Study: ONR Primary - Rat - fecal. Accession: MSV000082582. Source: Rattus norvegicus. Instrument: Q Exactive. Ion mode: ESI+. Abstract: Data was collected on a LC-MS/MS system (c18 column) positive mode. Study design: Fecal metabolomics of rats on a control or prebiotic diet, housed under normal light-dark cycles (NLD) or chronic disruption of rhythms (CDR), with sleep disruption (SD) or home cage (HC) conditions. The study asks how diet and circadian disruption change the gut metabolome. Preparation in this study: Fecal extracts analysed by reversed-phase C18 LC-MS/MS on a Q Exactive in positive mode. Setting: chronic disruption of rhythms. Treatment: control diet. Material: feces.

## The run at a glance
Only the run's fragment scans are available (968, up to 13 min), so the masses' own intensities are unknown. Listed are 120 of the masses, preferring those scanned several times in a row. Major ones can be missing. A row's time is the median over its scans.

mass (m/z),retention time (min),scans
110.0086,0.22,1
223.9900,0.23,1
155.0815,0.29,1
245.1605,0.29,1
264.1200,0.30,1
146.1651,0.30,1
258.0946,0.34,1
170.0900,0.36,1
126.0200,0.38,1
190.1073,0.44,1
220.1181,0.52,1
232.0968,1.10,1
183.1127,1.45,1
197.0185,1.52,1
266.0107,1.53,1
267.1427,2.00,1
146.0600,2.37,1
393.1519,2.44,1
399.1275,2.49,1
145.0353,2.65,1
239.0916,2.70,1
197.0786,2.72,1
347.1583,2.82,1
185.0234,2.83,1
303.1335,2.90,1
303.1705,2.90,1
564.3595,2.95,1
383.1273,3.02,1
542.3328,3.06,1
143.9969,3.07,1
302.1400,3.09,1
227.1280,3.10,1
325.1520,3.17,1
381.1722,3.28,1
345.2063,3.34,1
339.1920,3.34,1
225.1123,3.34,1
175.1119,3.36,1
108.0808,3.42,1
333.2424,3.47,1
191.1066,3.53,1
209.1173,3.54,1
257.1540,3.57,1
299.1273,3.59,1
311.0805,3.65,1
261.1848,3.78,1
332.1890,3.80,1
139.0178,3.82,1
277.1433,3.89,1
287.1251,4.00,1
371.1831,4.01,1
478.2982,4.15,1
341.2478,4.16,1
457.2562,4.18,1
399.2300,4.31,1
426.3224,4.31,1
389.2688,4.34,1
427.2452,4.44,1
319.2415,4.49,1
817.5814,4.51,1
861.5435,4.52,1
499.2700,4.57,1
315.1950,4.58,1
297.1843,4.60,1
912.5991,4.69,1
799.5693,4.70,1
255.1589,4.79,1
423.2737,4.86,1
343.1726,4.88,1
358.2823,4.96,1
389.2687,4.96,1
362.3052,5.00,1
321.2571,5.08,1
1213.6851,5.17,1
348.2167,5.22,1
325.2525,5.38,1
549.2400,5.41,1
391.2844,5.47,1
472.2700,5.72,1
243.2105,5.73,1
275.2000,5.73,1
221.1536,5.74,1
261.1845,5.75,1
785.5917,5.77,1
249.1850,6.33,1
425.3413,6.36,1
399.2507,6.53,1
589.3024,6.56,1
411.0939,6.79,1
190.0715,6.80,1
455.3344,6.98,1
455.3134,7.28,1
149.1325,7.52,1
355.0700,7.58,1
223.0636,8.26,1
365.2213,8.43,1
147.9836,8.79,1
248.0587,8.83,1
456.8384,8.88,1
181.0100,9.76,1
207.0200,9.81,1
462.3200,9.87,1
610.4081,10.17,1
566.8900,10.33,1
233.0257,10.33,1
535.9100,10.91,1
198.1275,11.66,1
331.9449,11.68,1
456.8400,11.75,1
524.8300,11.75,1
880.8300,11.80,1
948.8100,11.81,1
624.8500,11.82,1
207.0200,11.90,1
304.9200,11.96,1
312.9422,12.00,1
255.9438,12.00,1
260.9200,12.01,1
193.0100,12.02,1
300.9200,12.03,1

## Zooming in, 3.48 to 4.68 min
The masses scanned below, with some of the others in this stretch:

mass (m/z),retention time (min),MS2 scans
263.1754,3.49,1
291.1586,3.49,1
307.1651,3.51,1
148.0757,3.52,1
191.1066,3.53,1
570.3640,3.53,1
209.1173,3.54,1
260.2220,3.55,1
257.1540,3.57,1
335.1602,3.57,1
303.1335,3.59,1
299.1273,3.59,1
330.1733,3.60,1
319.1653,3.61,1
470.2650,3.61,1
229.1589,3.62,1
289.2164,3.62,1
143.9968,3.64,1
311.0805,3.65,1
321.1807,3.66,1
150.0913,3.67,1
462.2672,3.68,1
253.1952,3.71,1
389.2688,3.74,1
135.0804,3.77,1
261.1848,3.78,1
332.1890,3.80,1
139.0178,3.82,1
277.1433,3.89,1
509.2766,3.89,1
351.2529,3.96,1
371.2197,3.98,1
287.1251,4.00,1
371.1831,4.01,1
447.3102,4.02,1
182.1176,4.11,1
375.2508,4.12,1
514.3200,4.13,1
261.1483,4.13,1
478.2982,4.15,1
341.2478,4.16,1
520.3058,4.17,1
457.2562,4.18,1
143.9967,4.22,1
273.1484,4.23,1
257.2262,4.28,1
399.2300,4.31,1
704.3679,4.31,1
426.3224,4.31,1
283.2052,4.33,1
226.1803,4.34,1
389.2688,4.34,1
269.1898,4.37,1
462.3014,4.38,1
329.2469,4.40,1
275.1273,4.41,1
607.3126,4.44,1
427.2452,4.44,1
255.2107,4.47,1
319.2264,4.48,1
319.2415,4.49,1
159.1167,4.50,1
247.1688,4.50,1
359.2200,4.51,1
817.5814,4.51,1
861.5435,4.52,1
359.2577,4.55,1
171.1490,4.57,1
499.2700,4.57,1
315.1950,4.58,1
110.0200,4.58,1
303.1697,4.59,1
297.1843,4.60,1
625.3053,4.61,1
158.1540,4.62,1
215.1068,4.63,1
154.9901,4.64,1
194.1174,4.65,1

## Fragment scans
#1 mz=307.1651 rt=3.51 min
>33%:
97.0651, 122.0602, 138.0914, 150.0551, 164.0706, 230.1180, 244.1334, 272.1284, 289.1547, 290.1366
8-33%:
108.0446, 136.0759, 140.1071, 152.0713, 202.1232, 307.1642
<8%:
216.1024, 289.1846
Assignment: The ion is C16H23N2O4+. Estimated probability 0.98.
Peak formulas, by exact mass: 307.1642: C16H23N2O4+ (precursor); 289.1547: C16H21N2O3+; 272.1284: C16H18NO3+; 244.1334: C15H18NO2+; 230.1180: C14H16NO2+; 216.1024: C13H14NO2+; 202.1232: C13H16NO+; 164.0706: C9H10NO2+; 152.0713: C8H10NO2+; 150.0551: C8H8NO2+; 140.1071: C8H14NO+; 138.0914: C8H12NO+; 136.0759: C8H10NO+; 122.0602: C7H8NO+; 108.0446: C6H6NO+; 97.0651: C6H9O+

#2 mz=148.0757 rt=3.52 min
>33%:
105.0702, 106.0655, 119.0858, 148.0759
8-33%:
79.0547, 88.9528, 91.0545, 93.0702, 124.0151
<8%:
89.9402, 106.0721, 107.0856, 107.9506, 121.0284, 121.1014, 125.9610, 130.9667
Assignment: The ion is C9H10NO+. Estimated probability 1.00.
Candidates for C9H9NO [M+H]+, with the chance of each: O=C1CCc2ccccc2N1: 19%; 2,3-dihydro-1H-quinolin-4-one, O=C1CCNc2ccccc21: 7%; Indole-3-carbinol, OCc1c[nH]c2ccccc12: 4%; not listed: 70%
Peak formulas, by exact mass: 148.0759: C9H10NO+ (precursor); 106.0655: C7H8N+; 105.0702: C8H9+; 93.0702: C7H9+; 91.0545: C7H7+; 79.0547: C6H7+

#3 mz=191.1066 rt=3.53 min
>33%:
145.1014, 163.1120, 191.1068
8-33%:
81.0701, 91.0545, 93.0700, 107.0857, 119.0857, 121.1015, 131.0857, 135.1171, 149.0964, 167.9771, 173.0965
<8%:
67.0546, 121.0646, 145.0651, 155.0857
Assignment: The ion is C12H15O2+. Estimated probability 1.00.
Peak formulas, by exact mass: 191.1068: C12H15O2+ (precursor); 173.0965: C12H13O+; 163.1120: C11H15O+; 155.0857: C12H11+; 149.0964: C10H13O+; 145.1014: C11H13+; 145.0651: C10H9O+; 135.1171: C10H15+; 131.0857: C10H11+; 121.1015: C9H13+; 121.0646: C8H9O+; 119.0857: C9H11+; 107.0857: C8H11+; 93.0700: C7H9+; 91.0545: C7H7+; 81.0701: C6H9+; 67.0546: C5H7+

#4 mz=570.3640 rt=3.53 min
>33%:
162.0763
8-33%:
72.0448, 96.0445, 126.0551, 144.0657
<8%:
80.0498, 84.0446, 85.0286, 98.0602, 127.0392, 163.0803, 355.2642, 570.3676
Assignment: C30H52NO9+; most likely C30H51NO9 as [M+H]+. No structure assigned. Estimated probability 0.96. Likely class: Steroids and steroid derivatives.
Peak formulas, by exact mass: 570.3676: C30H52NO9+ (precursor); 162.0763: C6H12NO4+; 144.0657: C6H10NO3+; 126.0551: C6H8NO2+; 98.0602: C5H8NO+; 96.0445: C5H6NO+; 84.0446: C4H6NO+; 72.0448: C3H6NO+

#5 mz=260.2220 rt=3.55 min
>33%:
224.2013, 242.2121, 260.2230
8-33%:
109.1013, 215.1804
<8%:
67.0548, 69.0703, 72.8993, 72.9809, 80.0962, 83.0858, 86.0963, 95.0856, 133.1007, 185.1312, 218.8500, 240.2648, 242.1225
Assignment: C14H30NO3+; most likely C14H29NO3 as [M+H]+. No structure assigned. Estimated probability 0.96.
Peak formulas, by exact mass: 260.2230: C14H30NO3+ (precursor); 242.2121: C14H28NO2+; 224.2013: C14H26NO+; 133.1007: C10H13+; 109.1013: C8H13+; 95.0856: C7H11+; 83.0858: C6H11+; 69.0703: C5H9+

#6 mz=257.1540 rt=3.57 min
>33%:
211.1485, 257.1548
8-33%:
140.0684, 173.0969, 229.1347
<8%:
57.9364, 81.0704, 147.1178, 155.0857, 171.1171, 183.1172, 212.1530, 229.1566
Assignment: The ion is C17H21O2+. Estimated probability 0.98.
Candidates for C17H20O2 [M+H]+, with the chance of each: CC12CCCC3(C)c4ccccc4C(C(=O)OC1)C23: 6%; 3-phenyladamantane-1-carboxylic acid, O=C(O)C12CC3CC(C1)CC(c1ccccc1)(C3)C2: 5%; CC1(C)CC2CC=CCC2(C(=O)O)c2ccccc21: 4%; 2-(3,4,5,6,7,8-hexahydroanthracen-1-yl)propanoic acid, CC(C(=O)O)C1=CCCc2cc3c(cc21)CCCC3: 3%; not listed: 82%
Peak formulas, by exact mass: 257.1548: C17H21O2+ (precursor); 211.1485: C16H19+; 183.1172: C14H15+; 173.0969: C12H13O+; 171.1171: C13H15+; 155.0857: C12H11+; 81.0704: C6H9+

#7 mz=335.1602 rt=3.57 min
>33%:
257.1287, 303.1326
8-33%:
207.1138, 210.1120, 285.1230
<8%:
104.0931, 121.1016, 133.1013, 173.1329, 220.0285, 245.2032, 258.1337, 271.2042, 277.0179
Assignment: C17H23N2O5+; most likely C17H22N2O5 as [M+H]+. No structure assigned. Estimated probability 0.94.
Peak formulas, by exact mass: 285.1230: C16H17N2O3+; 257.1287: C15H17N2O2+; 210.1120: C11H16NO3+; 207.1138: C11H15N2O2+; 173.1329: C13H17+; 133.1013: C10H13+; 121.1016: C9H13+

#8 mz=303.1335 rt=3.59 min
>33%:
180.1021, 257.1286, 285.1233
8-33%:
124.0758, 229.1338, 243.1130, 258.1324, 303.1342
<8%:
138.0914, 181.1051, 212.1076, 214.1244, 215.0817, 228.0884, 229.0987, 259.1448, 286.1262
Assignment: The ion is C16H19N2O4+. Estimated probability 0.99.
Peak formulas, by exact mass: 303.1342: C16H19N2O4+ (precursor); 285.1233: C16H17N2O3+; 257.1286: C15H17N2O2+; 243.1130: C14H15N2O2+; 229.1338: C14H17N2O+; 215.0817: C12H11N2O2+; 180.1021: C10H14NO2+; 124.0758: C7H10NO+

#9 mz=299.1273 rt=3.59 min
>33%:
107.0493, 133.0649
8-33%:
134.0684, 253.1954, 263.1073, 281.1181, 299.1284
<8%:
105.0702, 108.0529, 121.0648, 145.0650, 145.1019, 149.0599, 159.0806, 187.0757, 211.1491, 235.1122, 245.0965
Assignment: Putatively Enterolactone (C18H18O4, [M+H]+): O=C1OCC(Cc2cccc(O)c2)C1Cc1cccc(O)c1.
Peak formulas, by exact mass: 299.1284: C18H19O4+ (precursor); 281.1181: C18H17O3+; 263.1073: C18H15O2+; 245.0965: C18H13O+; 235.1122: C17H15O+; 187.0757: C12H11O2+; 159.0806: C11H11O+; 149.0599: C9H9O2+; 145.0650: C10H9O+; 133.0649: C9H9O+; 121.0648: C8H9O+; 107.0493: C7H7O+ (*Cc1cccc(O)c1); 105.0702: C8H9+

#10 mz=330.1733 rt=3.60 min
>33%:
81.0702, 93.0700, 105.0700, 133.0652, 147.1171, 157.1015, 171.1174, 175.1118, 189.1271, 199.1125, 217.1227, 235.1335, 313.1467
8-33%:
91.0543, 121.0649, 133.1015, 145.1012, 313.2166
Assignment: The ion is C16H28NO4S+. Estimated probability 0.92.
Peak formulas, by exact mass: 313.1467: C16H25O4S+; 235.1335: C14H19O3+; 217.1227: C14H17O2+; 199.1125: C14H15O+; 189.1271: C13H17O+; 175.1118: C12H15O+; 171.1174: C13H15+; 157.1015: C12H13+; 147.1171: C11H15+; 145.1012: C11H13+; 133.1015: C10H13+; 133.0652: C9H9O+; 121.0649: C8H9O+; 105.0700: C8H9+; 93.0700: C7H9+; 91.0543: C7H7+; 81.0702: C6H9+

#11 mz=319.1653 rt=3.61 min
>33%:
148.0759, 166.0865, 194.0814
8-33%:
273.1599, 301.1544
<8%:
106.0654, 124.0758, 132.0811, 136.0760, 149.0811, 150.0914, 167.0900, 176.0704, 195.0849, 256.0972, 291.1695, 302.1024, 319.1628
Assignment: C17H23N2O4+; most likely C17H22N2O4 as [M+H]+. No structure assigned. Estimated probability 0.96.
Peak formulas, by exact mass: 319.1628: C17H23N2O4+ (precursor); 301.1544: C17H21N2O3+; 273.1599: C16H21N2O2+; 256.0972: C15H14NO3+; 194.0814: C10H12NO3+; 176.0704: C10H10NO2+; 166.0865: C9H12NO2+; 148.0759: C9H10NO+; 124.0758: C7H10NO+

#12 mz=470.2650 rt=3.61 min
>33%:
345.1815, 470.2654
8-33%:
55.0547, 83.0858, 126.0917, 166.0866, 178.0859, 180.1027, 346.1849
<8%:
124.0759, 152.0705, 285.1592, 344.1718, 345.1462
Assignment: The ion is C26H36N3O5+. May be an in-source fragment. Estimated probability 0.90.
Peak formulas, by exact mass: 470.2654: C26H36N3O5+ (precursor); 345.1815: C19H25N2O4+; 345.1462: C18H21N2O5+; 285.1592: C17H21N2O2+; 180.1027: C10H14NO2+; 178.0859: C10H12NO2+; 166.0866: C9H12NO2+; 152.0705: C8H10NO2+; 126.0917: C7H12NO+; 83.0858: C6H11+; 55.0547: C4H7+

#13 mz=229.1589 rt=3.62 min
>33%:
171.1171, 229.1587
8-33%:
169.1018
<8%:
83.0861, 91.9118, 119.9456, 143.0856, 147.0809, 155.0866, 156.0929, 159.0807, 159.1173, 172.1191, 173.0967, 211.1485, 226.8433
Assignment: The ion is C16H21O+. Estimated probability 1.00.
Peak formulas, by exact mass: 229.1587: C16H21O+ (precursor); 211.1485: C16H19+; 173.0967: C12H13O+; 171.1171: C13H15+; 169.1018: C13H13+; 159.0807: C11H11O+; 147.0809: C10H11O+; 143.0856: C11H11+

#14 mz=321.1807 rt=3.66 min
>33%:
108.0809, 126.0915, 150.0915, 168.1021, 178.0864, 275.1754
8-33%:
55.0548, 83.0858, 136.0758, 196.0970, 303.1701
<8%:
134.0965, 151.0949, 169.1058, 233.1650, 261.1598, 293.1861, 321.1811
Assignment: C17H25N2O4+; most likely C17H24N2O4 as [M+H]+. No structure assigned. Estimated probability 0.92.
Peak formulas, by exact mass: 321.1811: C17H25N2O4+ (precursor); 303.1701: C17H23N2O3+; 293.1861: C16H25N2O3+; 275.1754: C16H23N2O2+; 261.1598: C15H21N2O2+; 233.1650: C14H21N2O+; 196.0970: C10H14NO3+; 178.0864: C10H12NO2+; 168.1021: C9H14NO2+; 150.0915: C9H12NO+; 136.0758: C8H10NO+; 134.0965: C9H12N+; 126.0915: C7H12NO+; 108.0809: C7H10N+; 83.0858: C6H11+; 55.0548: C4H7+

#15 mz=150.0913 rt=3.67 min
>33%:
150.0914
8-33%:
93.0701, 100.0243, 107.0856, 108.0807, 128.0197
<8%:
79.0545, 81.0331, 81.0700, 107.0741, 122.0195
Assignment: C9H12NO+; most likely C9H11NO as [M+H]+. No structure assigned. Estimated probability 0.91.
Candidates for C9H11NO [M+H]+, with the chance of each: 4`-Methylacetanilide, CC(=O)Nc1ccc(C)cc1: 6%; 2`-Methylacetanilide, CC(=O)Nc1ccccc1C: 5%; not listed: 89%
Peak formulas, by exact mass: 150.0914: C9H12NO+ (precursor); 108.0807: C7H10N+; 107.0856: C8H11+; 107.0741: C7H9N+•; 93.0701: C7H9+; 81.0700: C6H9+; 81.0331: C5H5O+; 79.0545: C6H7+

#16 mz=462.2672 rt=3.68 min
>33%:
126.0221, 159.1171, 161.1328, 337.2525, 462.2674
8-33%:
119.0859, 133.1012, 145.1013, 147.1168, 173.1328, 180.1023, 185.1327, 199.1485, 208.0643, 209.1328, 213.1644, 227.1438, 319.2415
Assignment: Level 3: related to the [M+H-2H2O]+ ion of taurohyocholic acid, CC(CCC(=O)NCCS(=O)(=O)O)C1CCC2C3C(O)C(O)C4CC(O)CCC4(C)C3CCC12C, with -H2O (-18.0106 Da). That gives C26H40NO4S+. The formula is firmer than the structure.
Peak formulas, by exact mass: 462.2674: C26H40NO4S+ (precursor); 337.2525: C24H33O+; 319.2415: C24H31+; 227.1438: C16H19O+; 213.1644: C16H21+; 209.1328: C16H17+; 208.0643: C7H14NO4S+; 199.1485: C15H19+; 185.1327: C14H17+; 173.1328: C13H17+; 161.1328: C12H17+; 159.1171: C12H15+; 147.1168: C11H15+; 145.1013: C11H13+; 133.1012: C10H13+; 126.0221: C2H8NO3S+; 119.0859: C9H11+

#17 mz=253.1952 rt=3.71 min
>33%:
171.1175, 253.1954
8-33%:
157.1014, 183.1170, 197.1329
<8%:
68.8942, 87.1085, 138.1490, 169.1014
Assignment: Tentative composition C19H25+. Estimated probability 0.84.
Peak formulas, by exact mass: 253.1954: C19H25+ (precursor); 197.1329: C15H17+; 183.1170: C14H15+; 171.1175: C13H15+; 169.1014: C13H13+; 157.1014: C12H13+

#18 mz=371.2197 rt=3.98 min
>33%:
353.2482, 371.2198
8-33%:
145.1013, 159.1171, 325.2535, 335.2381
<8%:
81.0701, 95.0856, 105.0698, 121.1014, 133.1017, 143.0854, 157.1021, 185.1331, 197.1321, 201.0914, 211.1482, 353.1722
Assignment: Tentative composition C21H32NaO4+. Another ion of the same compound would help confirm this.

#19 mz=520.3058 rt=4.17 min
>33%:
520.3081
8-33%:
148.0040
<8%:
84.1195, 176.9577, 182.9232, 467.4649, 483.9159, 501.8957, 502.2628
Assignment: C27H47NNaO5S+; most likely C27H47NO5S as [M+Na]+. No structure assigned. Another ion of the same compound would help confirm this. Estimated probability 0.91.

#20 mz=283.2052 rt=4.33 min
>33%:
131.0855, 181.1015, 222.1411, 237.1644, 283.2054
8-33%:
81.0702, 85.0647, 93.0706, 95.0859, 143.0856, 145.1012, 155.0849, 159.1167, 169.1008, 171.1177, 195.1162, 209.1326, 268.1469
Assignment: The ion is C20H27O+. Estimated probability 1.00.
Peak formulas, by exact mass: 283.2054: C20H27O+ (precursor); 237.1644: C18H21+; 222.1411: C17H18+•; 209.1326: C16H17+; 195.1162: C15H15+; 181.1015: C14H13+; 171.1177: C13H15+; 169.1008: C13H13+; 159.1167: C12H15+; 155.0849: C12H11+; 145.1012: C11H13+; 143.0856: C11H11+; 131.0855: C10H11+; 95.0859: C7H11+; 93.0706: C7H9+; 85.0647: C5H9O+; 81.0702: C6H9+

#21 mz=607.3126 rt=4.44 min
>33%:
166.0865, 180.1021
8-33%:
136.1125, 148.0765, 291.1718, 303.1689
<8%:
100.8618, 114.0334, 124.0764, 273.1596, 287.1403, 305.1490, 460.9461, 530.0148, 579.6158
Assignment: C33H43N4O7+; most likely C33H42N4O7 as [M+H]+. No structure assigned. Estimated probability 0.93.
Peak formulas, by exact mass: 305.1490: C16H21N2O4+; 291.1718: C16H23N2O3+; 287.1403: C16H19N2O3+; 273.1596: C16H21N2O2+; 180.1021: C10H14NO2+; 166.0865: C9H12NO2+; 148.0765: C9H10NO+; 136.1125: C9H14N+; 124.0764: C7H10NO+

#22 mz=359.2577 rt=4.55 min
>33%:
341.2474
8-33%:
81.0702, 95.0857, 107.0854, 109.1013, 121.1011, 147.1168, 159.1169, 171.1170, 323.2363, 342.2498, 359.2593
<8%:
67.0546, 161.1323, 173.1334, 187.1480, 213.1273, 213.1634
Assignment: Likely Norcholic acid, CC(CC(=O)O)C1CCC2C3C(O)CC4CC(O)CCC4(C)C3CC(O)C12C (C23H38O5, [M+H-2H2O]+). Estimated probability 0.75.
Candidates for C23H38O5 [M+H-2H2O]+, with the chance of each: Norcholic acid, CC(CC(=O)O)C1CCC2C3C(O)CC4CC(O)CCC4(C)C3CC(O)C12C: 75%; Noravicholic acid, CC(CC(=O)O)C1C(O)CC2C3C(O)CC4CC(O)CCC4(C)C3CCC21C: 5%; not listed: 20%
Peak formulas, by exact mass: 359.2593: C23H35O3+ (precursor); 341.2474: C23H33O2+; 323.2363: C23H31O+; 213.1634: C16H21+; 213.1273: C15H17O+; 187.1480: C14H19+; 173.1334: C13H17+; 171.1170: C13H15+; 161.1323: C12H17+; 159.1169: C12H15+; 147.1168: C11H15+; 121.1011: C9H13+; 109.1013: C8H13+; 107.0854: C8H11+; 95.0857: C7H11+; 81.0702: C6H9+; 67.0546: C5H7+

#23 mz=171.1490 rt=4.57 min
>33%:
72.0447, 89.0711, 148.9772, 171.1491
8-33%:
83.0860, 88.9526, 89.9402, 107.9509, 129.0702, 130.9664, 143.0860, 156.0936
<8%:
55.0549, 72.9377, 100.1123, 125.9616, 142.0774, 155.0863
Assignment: [M+H]+ of C9H18N2O; best candidate, uncertain: 3-Cyclohexyl-1,1-dimethylurea, CN(C)C(=O)NC1CCCCC1.

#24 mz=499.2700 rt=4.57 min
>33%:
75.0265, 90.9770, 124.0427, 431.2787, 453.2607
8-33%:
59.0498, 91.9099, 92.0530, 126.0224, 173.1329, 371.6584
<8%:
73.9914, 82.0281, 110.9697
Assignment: Fragments with one fitting formula: 173.1329 C13H17+, 82.0281 C4H4NO+, 59.0498 C3H7O+. No formula scored well. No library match.

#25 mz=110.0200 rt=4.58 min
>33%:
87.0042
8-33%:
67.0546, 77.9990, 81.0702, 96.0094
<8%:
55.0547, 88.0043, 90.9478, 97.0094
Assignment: No formula scored well. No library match.

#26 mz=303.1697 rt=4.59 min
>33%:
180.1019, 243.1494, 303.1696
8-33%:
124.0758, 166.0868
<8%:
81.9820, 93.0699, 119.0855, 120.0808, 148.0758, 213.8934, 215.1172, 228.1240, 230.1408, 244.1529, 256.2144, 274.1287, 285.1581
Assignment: C17H23N2O3+; most likely C17H22N2O3 as [M+H]+. No structure assigned. Estimated probability 0.89. Likely class: Tetrapyrroles and derivatives.
Candidates for C17H22N2O3 [M+H]+, with the chance of each: CCC1=C(C)C(=O)NC1=Cc1[nH]c(C)c(CCC(=O)O)c1C: 17%; CCC1=C(C)C(=O)NC1=Cc1[nH]c(C)c(CC(=O)OC)c1C: 4%; C=CC1=C(C)C(Cc2[nH]cc(CCC(=O)OC)c2C)NC1=O: 4%; not listed: 75%
Peak formulas, by exact mass: 303.1696: C17H23N2O3+ (precursor); 243.1494: C15H19N2O+; 180.1019: C10H14NO2+; 166.0868: C9H12NO2+; 148.0758: C9H10NO+; 124.0758: C7H10NO+

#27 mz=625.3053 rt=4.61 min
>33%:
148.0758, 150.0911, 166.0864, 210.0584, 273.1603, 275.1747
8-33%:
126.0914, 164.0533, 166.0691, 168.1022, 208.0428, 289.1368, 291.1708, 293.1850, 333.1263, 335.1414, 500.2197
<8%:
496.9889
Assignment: C33H45N4O6S+; most likely C33H44N4O6S as [M+H]+. No structure assigned. Estimated probability 0.75. Likely class: Tetrapyrroles and derivatives.
Peak formulas, by exact mass: 500.2197: C26H34N3O5S+; 335.1414: C17H23N2O3S+; 293.1850: C16H25N2O3+; 291.1708: C16H23N2O3+; 289.1368: C16H21N2OS+; 275.1747: C16H23N2O2+; 273.1603: C16H21N2O2+; 210.0584: C10H12NO2S+; 208.0428: C10H10NO2S+; 168.1022: C9H14NO2+; 166.0864: C9H12NO2+; 166.0691: C9H12NS+; 164.0533: C9H10NS+; 150.0911: C9H12NO+; 148.0758: C9H10NO+; 126.0914: C7H12NO+

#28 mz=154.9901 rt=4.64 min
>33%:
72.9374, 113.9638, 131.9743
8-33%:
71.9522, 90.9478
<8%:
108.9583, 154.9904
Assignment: Reads as inorganic or metal-containing ion. Estimated probability 0.80.

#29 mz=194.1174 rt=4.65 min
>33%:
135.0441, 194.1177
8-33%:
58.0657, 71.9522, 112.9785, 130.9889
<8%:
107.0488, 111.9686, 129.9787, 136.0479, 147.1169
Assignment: C11H16NO2+; most likely C11H16NO2 as [M]+. No structure assigned. Estimated probability 0.81.
Candidates for C11H16NO2 [M]+, with the chance of each: (4-carboxyphenyl)methyl-trimethylazanium, C[N+](C)(C)Cc1ccc(C(=O)O)cc1: 48%; (3-carboxyphenyl)methyl-trimethylazanium, C[N+](C)(C)Cc1cccc(C(=O)O)c1: 3%; not listed: 49%
Peak formulas, by exact mass: 194.1177: C11H16NO2+ (precursor); 135.0441: C8H7O2+; 107.0488: C7H7O+; 58.0657: C3H8N+

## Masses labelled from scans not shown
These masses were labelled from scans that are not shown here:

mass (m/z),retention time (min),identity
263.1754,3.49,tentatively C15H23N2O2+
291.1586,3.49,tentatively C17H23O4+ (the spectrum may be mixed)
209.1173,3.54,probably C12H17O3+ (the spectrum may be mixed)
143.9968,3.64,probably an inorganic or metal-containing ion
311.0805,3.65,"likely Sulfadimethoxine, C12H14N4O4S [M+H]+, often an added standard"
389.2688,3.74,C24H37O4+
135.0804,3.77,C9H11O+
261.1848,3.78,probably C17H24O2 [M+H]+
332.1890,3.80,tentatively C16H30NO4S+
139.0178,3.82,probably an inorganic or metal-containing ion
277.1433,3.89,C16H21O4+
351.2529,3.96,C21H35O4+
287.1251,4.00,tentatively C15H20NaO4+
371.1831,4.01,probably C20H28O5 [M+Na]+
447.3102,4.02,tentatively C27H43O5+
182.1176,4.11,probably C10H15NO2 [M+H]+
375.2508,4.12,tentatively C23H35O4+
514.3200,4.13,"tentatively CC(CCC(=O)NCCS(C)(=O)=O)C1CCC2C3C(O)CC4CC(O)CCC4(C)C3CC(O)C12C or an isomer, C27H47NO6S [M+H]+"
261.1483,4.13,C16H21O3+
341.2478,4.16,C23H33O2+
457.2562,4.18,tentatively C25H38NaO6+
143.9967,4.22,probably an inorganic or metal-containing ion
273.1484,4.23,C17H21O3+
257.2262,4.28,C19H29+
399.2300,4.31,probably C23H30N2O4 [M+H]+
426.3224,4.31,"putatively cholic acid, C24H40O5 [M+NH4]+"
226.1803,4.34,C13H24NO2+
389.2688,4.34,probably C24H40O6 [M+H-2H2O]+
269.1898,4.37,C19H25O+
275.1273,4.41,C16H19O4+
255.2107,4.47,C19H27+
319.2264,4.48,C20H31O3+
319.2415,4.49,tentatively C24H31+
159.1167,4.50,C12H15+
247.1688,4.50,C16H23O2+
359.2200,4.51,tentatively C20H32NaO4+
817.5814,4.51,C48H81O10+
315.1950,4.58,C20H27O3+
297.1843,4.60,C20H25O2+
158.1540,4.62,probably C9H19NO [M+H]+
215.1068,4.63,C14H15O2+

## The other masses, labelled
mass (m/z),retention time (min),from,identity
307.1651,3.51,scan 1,C16H23N2O4+
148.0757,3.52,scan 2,C9H10NO+
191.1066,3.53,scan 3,C12H15O2+
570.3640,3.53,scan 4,probably C30H51NO9 [M+H]+
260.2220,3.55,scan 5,probably C14H29NO3 [M+H]+
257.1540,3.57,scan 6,C17H21O2+
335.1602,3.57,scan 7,probably C17H22N2O5 [M+H]+
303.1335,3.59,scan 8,C16H19N2O4+
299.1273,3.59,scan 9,"putatively Enterolactone, C18H18O4 [M+H]+"
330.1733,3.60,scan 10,C16H28NO4S+
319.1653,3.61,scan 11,probably C17H22N2O4 [M+H]+
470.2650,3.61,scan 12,probably C26H36N3O5+
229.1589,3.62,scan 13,C16H21O+
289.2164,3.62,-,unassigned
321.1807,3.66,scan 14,probably C17H24N2O4 [M+H]+
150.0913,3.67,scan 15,probably C9H11NO [M+H]+
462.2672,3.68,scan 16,C26H40NO4S+
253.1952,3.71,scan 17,tentatively C19H25+
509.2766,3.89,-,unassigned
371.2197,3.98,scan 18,tentatively C21H32NaO4+
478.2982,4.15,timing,probably [M+H-2H2O]+ of the molecule that gives 514.3200 (C27H47NO6S)
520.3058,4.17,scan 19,probably C27H47NO5S [M+Na]+
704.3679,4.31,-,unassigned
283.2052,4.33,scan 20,C20H27O+
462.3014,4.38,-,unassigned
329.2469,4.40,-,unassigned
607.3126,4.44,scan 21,probably C33H42N4O7 [M+H]+
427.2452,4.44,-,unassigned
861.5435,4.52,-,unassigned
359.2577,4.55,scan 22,"likely Norcholic acid, C23H38O5 [M+H-2H2O]+"
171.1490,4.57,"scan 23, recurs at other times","tentatively 3-Cyclohexyl-1,1-dimethylurea, C9H18N2O [M+H]+ (perhaps background, or a peak's tail)"
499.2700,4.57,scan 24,unassigned
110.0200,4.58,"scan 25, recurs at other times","unassigned (perhaps background, or a peak's tail)"
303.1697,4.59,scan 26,probably C17H22N2O3 [M+H]+
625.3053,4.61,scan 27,probably C33H44N4O6S [M+H]+
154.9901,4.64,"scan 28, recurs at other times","probably an inorganic or metal-containing ion (perhaps background, or a peak's tail)"
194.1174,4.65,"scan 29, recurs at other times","probably C11H16NO2 [M]+ (perhaps background, or a peak's tail)"

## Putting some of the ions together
- At 4.13 min, 2 masses probably come from one molecule, tentatively CC(CCC(=O)NCCS(C)(=O)=O)C1CCC2C3C(O)CC4CC(O)CCC4(C)C3CC(O)C12C or an isomer (C27H47NO6S): 514.3200 [M+H]+ and 478.2982 [M+H-2H2O]+.